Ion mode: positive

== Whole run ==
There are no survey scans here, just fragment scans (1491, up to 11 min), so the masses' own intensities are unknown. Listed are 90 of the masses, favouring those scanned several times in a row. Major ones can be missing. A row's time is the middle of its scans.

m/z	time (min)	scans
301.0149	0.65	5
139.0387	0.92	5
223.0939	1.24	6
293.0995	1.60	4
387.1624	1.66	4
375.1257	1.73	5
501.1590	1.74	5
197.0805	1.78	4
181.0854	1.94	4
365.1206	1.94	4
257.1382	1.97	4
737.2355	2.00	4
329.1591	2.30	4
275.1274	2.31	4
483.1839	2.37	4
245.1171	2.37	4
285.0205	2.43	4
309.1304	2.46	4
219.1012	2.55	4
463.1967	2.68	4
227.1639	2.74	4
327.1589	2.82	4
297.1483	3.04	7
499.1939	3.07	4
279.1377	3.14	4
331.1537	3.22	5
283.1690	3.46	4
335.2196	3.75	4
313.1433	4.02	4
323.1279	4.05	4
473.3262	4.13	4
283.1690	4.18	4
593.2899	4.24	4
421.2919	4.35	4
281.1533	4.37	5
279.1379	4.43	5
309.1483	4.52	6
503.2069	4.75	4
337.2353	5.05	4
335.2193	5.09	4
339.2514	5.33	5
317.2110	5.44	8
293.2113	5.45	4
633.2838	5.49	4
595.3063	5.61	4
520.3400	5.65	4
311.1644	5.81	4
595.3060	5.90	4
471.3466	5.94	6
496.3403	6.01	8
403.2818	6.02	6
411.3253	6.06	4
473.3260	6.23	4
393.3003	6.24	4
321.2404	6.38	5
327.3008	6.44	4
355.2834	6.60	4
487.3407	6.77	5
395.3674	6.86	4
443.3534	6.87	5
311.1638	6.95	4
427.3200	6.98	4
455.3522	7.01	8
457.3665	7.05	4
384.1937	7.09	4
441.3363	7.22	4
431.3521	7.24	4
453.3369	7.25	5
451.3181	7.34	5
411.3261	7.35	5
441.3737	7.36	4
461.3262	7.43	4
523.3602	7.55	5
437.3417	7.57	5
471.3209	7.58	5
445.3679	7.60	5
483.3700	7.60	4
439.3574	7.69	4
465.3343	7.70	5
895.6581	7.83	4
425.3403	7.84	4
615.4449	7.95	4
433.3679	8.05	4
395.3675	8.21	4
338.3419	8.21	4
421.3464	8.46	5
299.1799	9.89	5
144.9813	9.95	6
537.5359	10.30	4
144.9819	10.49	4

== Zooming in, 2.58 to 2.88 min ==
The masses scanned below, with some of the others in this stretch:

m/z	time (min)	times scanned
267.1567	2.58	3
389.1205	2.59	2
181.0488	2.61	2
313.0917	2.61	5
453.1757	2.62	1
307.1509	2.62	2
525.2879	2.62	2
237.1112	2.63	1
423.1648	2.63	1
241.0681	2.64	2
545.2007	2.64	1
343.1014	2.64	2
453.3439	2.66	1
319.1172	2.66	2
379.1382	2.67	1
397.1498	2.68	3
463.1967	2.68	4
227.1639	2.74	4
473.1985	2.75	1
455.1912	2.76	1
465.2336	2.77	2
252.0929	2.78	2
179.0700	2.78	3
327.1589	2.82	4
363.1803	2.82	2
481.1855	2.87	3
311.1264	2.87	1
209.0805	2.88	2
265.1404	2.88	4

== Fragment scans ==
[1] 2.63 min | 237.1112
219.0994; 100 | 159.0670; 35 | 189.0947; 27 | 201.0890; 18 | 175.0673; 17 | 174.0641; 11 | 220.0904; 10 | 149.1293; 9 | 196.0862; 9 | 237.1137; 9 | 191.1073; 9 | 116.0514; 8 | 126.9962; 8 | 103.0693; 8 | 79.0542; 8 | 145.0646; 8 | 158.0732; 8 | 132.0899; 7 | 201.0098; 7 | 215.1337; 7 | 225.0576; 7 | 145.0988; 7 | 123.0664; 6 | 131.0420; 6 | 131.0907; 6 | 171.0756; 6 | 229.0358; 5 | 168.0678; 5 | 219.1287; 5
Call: Tentative composition C13H17O4+. This ion alone may not settle the call.

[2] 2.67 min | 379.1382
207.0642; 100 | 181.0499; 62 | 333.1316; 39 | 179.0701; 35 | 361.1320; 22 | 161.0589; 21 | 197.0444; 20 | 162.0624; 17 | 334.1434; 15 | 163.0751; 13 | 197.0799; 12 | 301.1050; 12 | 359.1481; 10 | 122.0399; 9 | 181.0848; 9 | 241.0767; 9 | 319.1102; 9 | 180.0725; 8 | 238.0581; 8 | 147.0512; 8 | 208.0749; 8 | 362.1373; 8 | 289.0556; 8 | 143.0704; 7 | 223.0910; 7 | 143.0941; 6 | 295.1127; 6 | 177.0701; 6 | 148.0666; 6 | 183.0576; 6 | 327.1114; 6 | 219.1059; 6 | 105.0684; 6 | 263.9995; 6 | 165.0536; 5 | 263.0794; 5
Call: Ion formula C19H23O8+; adduct and structure open. Estimated probability 0.98.
Ranked candidates for C19H22O8 [M+H]+:
COc1c(C)c2c(c(O)c1CC=C(C)C(CC(=O)O)CC(=O)O)C(=O)OC2 (0.05)
COC(=O)Oc1c(CC=C(C)CCC(=O)O)c(OC)c(C)c2c1C(=O)OC2 (0.04)
Penicacid F, COc1c(C)c2c(c(O)c1CC(OC(C)=O)C(C)=CCC(=O)O)C(=O)OC2 (0.04)
not listed (0.87)
Peaks:
333.1316: C18H21O6+ (loss of CH2O2)
207.0642: C11H11O4+
197.0799: C10H13O4+
197.0444: C9H9O5+
181.0848: C10H13O3+
181.0499: C9H9O4+
179.0701: C10H11O3+
177.0701: C14H9+
165.0536: C9H9O3+
163.0751: C10H11O2+
161.0589: C10H9O2+
143.0704: C7H11O3+

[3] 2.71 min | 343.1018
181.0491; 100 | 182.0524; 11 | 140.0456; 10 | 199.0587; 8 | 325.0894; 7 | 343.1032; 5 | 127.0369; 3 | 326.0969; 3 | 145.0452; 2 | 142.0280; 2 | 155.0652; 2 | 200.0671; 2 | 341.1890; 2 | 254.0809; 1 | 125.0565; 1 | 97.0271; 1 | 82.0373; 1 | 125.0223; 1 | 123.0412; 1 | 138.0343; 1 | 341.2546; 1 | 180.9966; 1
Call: Likely formula C15H18O9 ([M+H]+, ion C15H19O9+). A better scan would help confirm this. Estimated probability 0.73.
Peaks:
343.1032: C15H19O9+ precursor
181.0491: C9H9O4+
140.0456: C7H8O3+•

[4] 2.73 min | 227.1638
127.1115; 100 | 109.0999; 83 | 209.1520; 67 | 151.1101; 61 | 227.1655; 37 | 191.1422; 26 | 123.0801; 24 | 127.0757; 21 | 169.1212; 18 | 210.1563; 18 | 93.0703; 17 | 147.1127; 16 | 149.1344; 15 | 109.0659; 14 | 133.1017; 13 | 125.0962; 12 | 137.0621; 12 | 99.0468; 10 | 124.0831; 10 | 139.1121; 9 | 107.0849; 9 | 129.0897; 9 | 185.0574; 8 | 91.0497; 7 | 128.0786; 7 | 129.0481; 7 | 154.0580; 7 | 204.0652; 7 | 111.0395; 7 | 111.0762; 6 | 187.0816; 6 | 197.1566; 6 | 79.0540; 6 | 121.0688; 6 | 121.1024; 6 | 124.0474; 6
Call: Ion formula C13H23O3+; adduct and structure open. A better scan would help confirm this.

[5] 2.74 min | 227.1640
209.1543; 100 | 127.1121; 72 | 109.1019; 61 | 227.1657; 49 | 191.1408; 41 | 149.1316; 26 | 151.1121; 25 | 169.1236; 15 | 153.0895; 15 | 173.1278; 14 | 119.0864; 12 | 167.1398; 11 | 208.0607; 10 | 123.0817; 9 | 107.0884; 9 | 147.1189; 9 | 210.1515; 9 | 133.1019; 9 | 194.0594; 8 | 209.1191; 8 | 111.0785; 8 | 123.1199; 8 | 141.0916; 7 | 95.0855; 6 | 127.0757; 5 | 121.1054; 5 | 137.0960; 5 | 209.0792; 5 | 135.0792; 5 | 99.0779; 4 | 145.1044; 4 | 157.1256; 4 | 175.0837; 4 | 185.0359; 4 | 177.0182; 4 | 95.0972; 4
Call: Ion formula C13H23O3+; adduct and structure open. A better scan would help confirm this.

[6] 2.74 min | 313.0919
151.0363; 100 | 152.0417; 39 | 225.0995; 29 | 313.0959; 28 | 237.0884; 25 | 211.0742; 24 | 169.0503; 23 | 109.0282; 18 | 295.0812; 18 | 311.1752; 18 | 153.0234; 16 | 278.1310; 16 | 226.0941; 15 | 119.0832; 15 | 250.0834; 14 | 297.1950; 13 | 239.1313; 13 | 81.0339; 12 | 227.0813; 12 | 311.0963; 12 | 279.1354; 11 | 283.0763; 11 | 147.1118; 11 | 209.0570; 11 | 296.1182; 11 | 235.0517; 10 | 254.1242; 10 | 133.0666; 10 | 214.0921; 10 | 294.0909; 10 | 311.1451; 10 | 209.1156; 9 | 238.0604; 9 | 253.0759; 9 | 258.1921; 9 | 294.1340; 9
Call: Ion formula C14H17O8+; adduct and structure open. A better scan would help confirm this. Some main peaks are unassigned, so the spectrum may be mixed.

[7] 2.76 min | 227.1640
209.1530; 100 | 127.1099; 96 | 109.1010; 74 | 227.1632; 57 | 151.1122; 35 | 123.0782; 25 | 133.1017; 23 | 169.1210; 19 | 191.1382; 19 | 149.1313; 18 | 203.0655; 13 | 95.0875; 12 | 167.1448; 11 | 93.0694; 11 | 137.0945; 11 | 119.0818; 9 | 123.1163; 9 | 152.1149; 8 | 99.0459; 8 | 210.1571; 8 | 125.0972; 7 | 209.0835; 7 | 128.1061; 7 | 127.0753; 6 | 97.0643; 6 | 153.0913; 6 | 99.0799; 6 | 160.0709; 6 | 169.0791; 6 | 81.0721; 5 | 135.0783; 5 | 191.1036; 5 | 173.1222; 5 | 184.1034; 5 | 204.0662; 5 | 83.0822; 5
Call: Likely formula C13H22O3 ([M+H]+, ion C13H23O3+). A better scan would help confirm this. Estimated probability 0.90.
Peaks:
227.1632: C13H23O3+ precursor
209.1530: C13H21O2+ (loss of H2O)
153.0913: C9H13O2+ (loss of C4H10O)
151.1122: C10H15O+ (loss of C3H8O2)
149.1313: C11H17+ (loss of C2H6O3)
133.1017: C10H13+
127.0753: C7H11O2+
123.1163: C9H15+
109.1010: C8H13+
99.0799: C6H11O+
97.0643: C6H9O+
93.0694: C7H9+

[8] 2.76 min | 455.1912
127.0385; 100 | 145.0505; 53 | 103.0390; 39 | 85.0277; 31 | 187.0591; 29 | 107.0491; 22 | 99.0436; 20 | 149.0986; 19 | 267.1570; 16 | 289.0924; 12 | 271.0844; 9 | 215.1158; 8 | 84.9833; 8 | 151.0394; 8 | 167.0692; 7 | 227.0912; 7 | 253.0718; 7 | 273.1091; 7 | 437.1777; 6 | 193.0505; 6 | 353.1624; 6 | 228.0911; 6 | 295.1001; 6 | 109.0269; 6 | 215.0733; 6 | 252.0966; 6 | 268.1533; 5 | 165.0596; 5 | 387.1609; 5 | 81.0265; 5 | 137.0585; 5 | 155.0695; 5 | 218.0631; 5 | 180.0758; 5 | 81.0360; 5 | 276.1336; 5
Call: Ion formula C22H31O10+; adduct and structure open. Estimated probability 0.92.
Peaks:
289.0924: C12H17O8+
227.0912: C11H15O5+
187.0591: C8H11O5+
167.0692: C9H11O3+
155.0695: C8H11O3+
151.0394: C8H7O3+
137.0585: C8H9O2+
127.0385: C6H7O3+
107.0491: C7H7O+
103.0390: C4H7O3+
99.0436: C5H7O2+
85.0277: C4H5O2+

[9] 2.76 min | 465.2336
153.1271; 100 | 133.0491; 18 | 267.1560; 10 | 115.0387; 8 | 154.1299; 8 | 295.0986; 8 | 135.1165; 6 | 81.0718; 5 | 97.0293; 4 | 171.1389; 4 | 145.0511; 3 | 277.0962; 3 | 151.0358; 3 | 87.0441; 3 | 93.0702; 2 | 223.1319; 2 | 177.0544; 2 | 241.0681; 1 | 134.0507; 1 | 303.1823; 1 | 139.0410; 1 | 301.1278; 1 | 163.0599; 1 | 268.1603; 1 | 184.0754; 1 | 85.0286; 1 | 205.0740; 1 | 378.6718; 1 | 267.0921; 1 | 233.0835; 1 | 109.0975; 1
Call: Ion formula C21H37O11+; adduct and structure open. Estimated probability 1.00.
Peaks:
153.1271: C10H17O+
135.1165: C10H15+
133.0491: C5H9O4+
115.0387: C5H7O3+

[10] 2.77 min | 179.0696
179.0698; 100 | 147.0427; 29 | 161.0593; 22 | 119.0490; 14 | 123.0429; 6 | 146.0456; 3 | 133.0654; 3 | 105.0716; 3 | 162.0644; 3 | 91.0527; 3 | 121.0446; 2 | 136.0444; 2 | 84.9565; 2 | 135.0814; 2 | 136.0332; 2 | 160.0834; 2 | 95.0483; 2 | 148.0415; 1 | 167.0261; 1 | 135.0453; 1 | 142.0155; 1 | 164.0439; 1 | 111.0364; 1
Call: Ion formula C10H11O3+; adduct and structure open. A better scan would help confirm this. Estimated probability 0.96.
Peaks:
179.0698: C10H11O3+ precursor
161.0593: C10H9O2+ (loss of H2O)
133.0654: C9H9O+ (loss of CH2O2)
123.0429: C7H7O2+ (loss of C3H4O)
119.0490: C8H7O+ (loss of C2H4O2)
95.0483: C6H7O+ (loss of C4H4O2)

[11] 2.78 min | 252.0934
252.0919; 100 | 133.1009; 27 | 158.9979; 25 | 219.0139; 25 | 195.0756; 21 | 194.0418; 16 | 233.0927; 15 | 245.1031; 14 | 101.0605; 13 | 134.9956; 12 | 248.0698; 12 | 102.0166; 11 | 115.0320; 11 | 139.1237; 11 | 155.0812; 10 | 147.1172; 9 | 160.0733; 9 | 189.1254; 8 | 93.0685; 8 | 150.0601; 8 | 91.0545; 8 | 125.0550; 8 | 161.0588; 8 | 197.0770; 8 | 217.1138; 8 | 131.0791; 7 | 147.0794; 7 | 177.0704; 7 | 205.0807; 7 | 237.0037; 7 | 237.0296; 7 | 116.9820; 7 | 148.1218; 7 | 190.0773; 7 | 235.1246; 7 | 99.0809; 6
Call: Small ions: 155.0812 C7H11N2O2+.

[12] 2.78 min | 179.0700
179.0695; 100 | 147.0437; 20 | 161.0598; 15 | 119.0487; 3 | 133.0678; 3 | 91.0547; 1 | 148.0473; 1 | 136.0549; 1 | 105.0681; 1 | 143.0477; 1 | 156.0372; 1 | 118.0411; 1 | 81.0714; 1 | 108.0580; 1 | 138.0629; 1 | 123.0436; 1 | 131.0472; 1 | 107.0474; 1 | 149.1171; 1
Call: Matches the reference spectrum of Coniferyl aldehyde. Formula C10H10O3, ion [M+H]+, structure COc1cc(C=CC=O)ccc1O. (Benzenoids > Phenols).
Peaks:
179.0695: C10H11O3+ precursor
161.0598: C10H9O2+ (loss of H2O)
147.0437: C9H7O2+ coumaroyl acylium
123.0436: C7H7O2+ from *c1ccc(O)c(OC)c1
119.0487: C8H7O+ (loss of C2H4O2)
91.0547: C7H7+ benzyl/tropylium

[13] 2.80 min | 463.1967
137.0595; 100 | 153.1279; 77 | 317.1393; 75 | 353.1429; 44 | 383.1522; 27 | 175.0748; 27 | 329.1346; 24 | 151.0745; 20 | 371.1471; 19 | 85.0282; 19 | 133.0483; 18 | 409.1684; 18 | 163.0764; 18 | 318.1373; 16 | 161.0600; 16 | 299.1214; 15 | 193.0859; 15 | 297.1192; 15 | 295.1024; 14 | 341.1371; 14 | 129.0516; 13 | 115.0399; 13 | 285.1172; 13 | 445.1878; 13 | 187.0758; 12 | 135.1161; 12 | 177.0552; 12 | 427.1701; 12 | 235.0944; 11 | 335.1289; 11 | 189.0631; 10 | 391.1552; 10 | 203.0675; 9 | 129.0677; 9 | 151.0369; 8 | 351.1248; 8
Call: Ion formula C24H31O9+; adduct and structure open. Estimated probability 0.94.
Peaks:
371.1471: C21H23O6+ (loss of C3H8O3)
341.1371: C20H21O5+
295.1024: C11H19O9+
285.1172: C10H21O9+
193.0859: C11H13O3+
187.0758: C12H11O2+
177.0552: C10H9O3+
175.0748: C11H11O2+
161.0600: C10H9O2+
153.1279: C10H17O+
151.0745: C9H11O2+
137.0595: C8H9O2+
135.1161: C10H15+
85.0282: C4H5O2+

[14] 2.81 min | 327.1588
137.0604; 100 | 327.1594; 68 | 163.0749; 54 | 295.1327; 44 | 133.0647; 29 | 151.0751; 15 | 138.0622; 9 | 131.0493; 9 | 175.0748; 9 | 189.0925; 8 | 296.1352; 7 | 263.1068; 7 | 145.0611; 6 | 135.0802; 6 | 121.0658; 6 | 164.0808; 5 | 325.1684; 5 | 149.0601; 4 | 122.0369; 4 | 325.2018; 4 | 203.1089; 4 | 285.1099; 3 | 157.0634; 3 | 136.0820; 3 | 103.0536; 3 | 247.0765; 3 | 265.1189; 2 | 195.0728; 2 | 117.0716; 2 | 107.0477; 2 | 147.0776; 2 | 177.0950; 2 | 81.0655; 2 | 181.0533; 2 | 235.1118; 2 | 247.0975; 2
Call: Ion formula C20H23O4+; adduct and structure open. May be an in-source fragment. Estimated probability 1.00.
Peaks:
327.1594: C20H23O4+ precursor
295.1327: C19H19O3+ (loss of CH4O)
263.1068: C18H15O2+
175.0748: C11H11O2+
163.0749: C10H11O2+
151.0751: C9H11O2+
149.0601: C9H9O2+
137.0604: C8H9O2+
135.0802: C9H11O+
133.0647: C9H9O+
131.0493: C9H7O+

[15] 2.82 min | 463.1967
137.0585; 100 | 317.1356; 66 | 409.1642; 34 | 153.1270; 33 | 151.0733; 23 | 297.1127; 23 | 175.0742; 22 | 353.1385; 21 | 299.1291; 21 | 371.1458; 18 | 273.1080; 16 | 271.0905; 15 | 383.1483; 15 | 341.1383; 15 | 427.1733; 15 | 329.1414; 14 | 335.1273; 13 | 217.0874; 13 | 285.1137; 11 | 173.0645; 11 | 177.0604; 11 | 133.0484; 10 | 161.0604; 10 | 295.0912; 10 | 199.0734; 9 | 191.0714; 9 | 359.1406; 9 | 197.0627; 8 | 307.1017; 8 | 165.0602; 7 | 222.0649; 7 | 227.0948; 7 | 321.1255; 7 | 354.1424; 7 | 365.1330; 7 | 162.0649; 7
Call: Ion formula C24H31O9+; adduct and structure open. A better scan would help confirm this. Estimated probability 0.92.
Peaks:
427.1733: C24H27O7+ (loss of 2 H2O)
409.1642: C24H25O6+ (loss of 3 H2O)
383.1483: C22H23O6+
353.1385: C21H21O5+
341.1383: C20H21O5+
335.1273: C21H19O4+
307.1017: C12H19O9+
297.1127: C18H17O4+
175.0742: C11H11O2+
153.1270: C10H17O+
137.0585: C8H9O2+
133.0484: C5H9O4+

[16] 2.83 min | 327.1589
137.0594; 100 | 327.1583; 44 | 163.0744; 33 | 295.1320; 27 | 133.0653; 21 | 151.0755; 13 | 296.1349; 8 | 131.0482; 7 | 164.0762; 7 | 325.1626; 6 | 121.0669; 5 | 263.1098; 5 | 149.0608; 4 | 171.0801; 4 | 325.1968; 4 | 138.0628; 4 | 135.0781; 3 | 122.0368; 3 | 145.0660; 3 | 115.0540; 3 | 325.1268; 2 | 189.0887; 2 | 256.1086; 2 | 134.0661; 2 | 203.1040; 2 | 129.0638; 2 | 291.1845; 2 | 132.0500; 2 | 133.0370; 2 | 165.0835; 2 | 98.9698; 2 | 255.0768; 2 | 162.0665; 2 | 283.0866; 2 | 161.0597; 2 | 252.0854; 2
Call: Ion formula C20H23O4+; adduct and structure open. May be an in-source fragment. Estimated probability 1.00.
Peaks:
327.1583: C20H23O4+ precursor
295.1320: C19H19O3+ (loss of CH4O)
171.0801: C12H11O+
163.0744: C10H11O2+
151.0755: C9H11O2+
137.0594: C8H9O2+
133.0653: C9H9O+
131.0482: C9H7O+

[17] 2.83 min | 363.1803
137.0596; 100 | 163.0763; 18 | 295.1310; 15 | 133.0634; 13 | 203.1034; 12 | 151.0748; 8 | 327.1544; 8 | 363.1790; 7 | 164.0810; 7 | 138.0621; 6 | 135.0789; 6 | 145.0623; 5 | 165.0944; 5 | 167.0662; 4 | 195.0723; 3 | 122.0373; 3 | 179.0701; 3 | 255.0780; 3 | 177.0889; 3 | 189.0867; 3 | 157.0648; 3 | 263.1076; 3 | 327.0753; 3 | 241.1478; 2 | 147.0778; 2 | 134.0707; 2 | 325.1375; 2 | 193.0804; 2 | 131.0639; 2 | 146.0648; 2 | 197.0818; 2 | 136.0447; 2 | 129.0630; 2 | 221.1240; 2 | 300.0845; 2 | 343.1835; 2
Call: Tentatively Secoisolariciresinol, COc1cc(CC(CO)C(CO)Cc2ccc(O)c(OC)c2)ccc1O or a related isomer (C20H26O6, [M+H]+). A better scan would help confirm this. Estimated probability 0.52.
Ranked candidates for C20H26O6 [M+H]+:
Secoisolariciresinol, COc1cc(CC(CO)C(CO)Cc2ccc(O)c(OC)c2)ccc1O (0.32)
Tetrahydrodehydrodiconiferyl alcohol, COc1cc(CC(CO)c2cc(CCCO)cc(OC)c2O)ccc1O (0.11)
COc1cc(CC(CO)C(CO)Cc2ccc(O)c(CO)c2)ccc1O (0.06)
not listed (0.51)
Peaks:
363.1790: C20H27O6+ precursor
151.0748: C9H11O2+
137.0596: C8H9O2+

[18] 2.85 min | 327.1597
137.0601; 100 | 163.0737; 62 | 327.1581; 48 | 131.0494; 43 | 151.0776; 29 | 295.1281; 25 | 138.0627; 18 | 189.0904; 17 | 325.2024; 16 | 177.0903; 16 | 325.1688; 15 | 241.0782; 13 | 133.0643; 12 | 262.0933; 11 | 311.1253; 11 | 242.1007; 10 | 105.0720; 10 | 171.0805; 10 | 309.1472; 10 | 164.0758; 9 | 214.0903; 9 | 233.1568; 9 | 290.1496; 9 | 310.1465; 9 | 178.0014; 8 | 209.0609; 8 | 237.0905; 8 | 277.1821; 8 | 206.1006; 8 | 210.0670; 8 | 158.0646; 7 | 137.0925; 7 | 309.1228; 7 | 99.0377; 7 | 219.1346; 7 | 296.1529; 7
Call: Comes out with scan 17, and together they fit one molecule, C20H26O6, as [M+H]+ there and [M+H-2H2O]+ here. That would make the ion C20H23O4+.

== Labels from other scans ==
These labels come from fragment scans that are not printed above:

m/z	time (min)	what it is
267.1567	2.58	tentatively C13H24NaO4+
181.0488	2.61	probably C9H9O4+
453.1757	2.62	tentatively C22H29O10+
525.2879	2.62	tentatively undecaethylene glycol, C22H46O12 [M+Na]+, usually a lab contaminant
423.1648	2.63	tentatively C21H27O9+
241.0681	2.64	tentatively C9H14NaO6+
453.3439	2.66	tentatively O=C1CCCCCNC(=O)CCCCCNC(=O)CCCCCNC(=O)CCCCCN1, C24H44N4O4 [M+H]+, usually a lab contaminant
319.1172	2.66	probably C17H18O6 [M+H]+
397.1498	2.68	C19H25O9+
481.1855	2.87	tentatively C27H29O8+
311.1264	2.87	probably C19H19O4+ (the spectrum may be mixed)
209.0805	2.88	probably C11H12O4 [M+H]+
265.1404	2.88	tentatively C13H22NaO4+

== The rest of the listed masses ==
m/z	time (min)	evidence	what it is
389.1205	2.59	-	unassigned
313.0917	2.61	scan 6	probably C14H17O8+ (the spectrum may be mixed)
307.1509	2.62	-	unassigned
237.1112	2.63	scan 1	tentatively C13H17O4+
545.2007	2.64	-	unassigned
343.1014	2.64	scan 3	probably C15H18O9 [M+H]+
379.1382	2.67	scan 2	C19H23O8+
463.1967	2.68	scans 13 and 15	C24H31O9+
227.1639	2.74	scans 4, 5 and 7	probably C13H22O3 [M+H]+
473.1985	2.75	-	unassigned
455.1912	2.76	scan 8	C22H31O10+
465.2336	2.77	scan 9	C21H37O11+
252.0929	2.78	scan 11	unassigned
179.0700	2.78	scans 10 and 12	putatively Coniferyl aldehyde, C10H10O3 [M+H]+
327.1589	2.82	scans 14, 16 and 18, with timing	probably [M+H-2H2O]+ of the molecule that gives 363.1803 (tentatively Secoisolariciresinol or an isomer)
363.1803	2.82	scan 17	tentatively Secoisolariciresinol or an isomer, C20H26O6 [M+H]+

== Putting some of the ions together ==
- At 2.82 min, 2 masses probably come from one molecule, tentatively Secoisolariciresinol or an isomer (C20H26O6): 363.1803 [M+H]+ and 327.1589 [M+H-2H2O]+.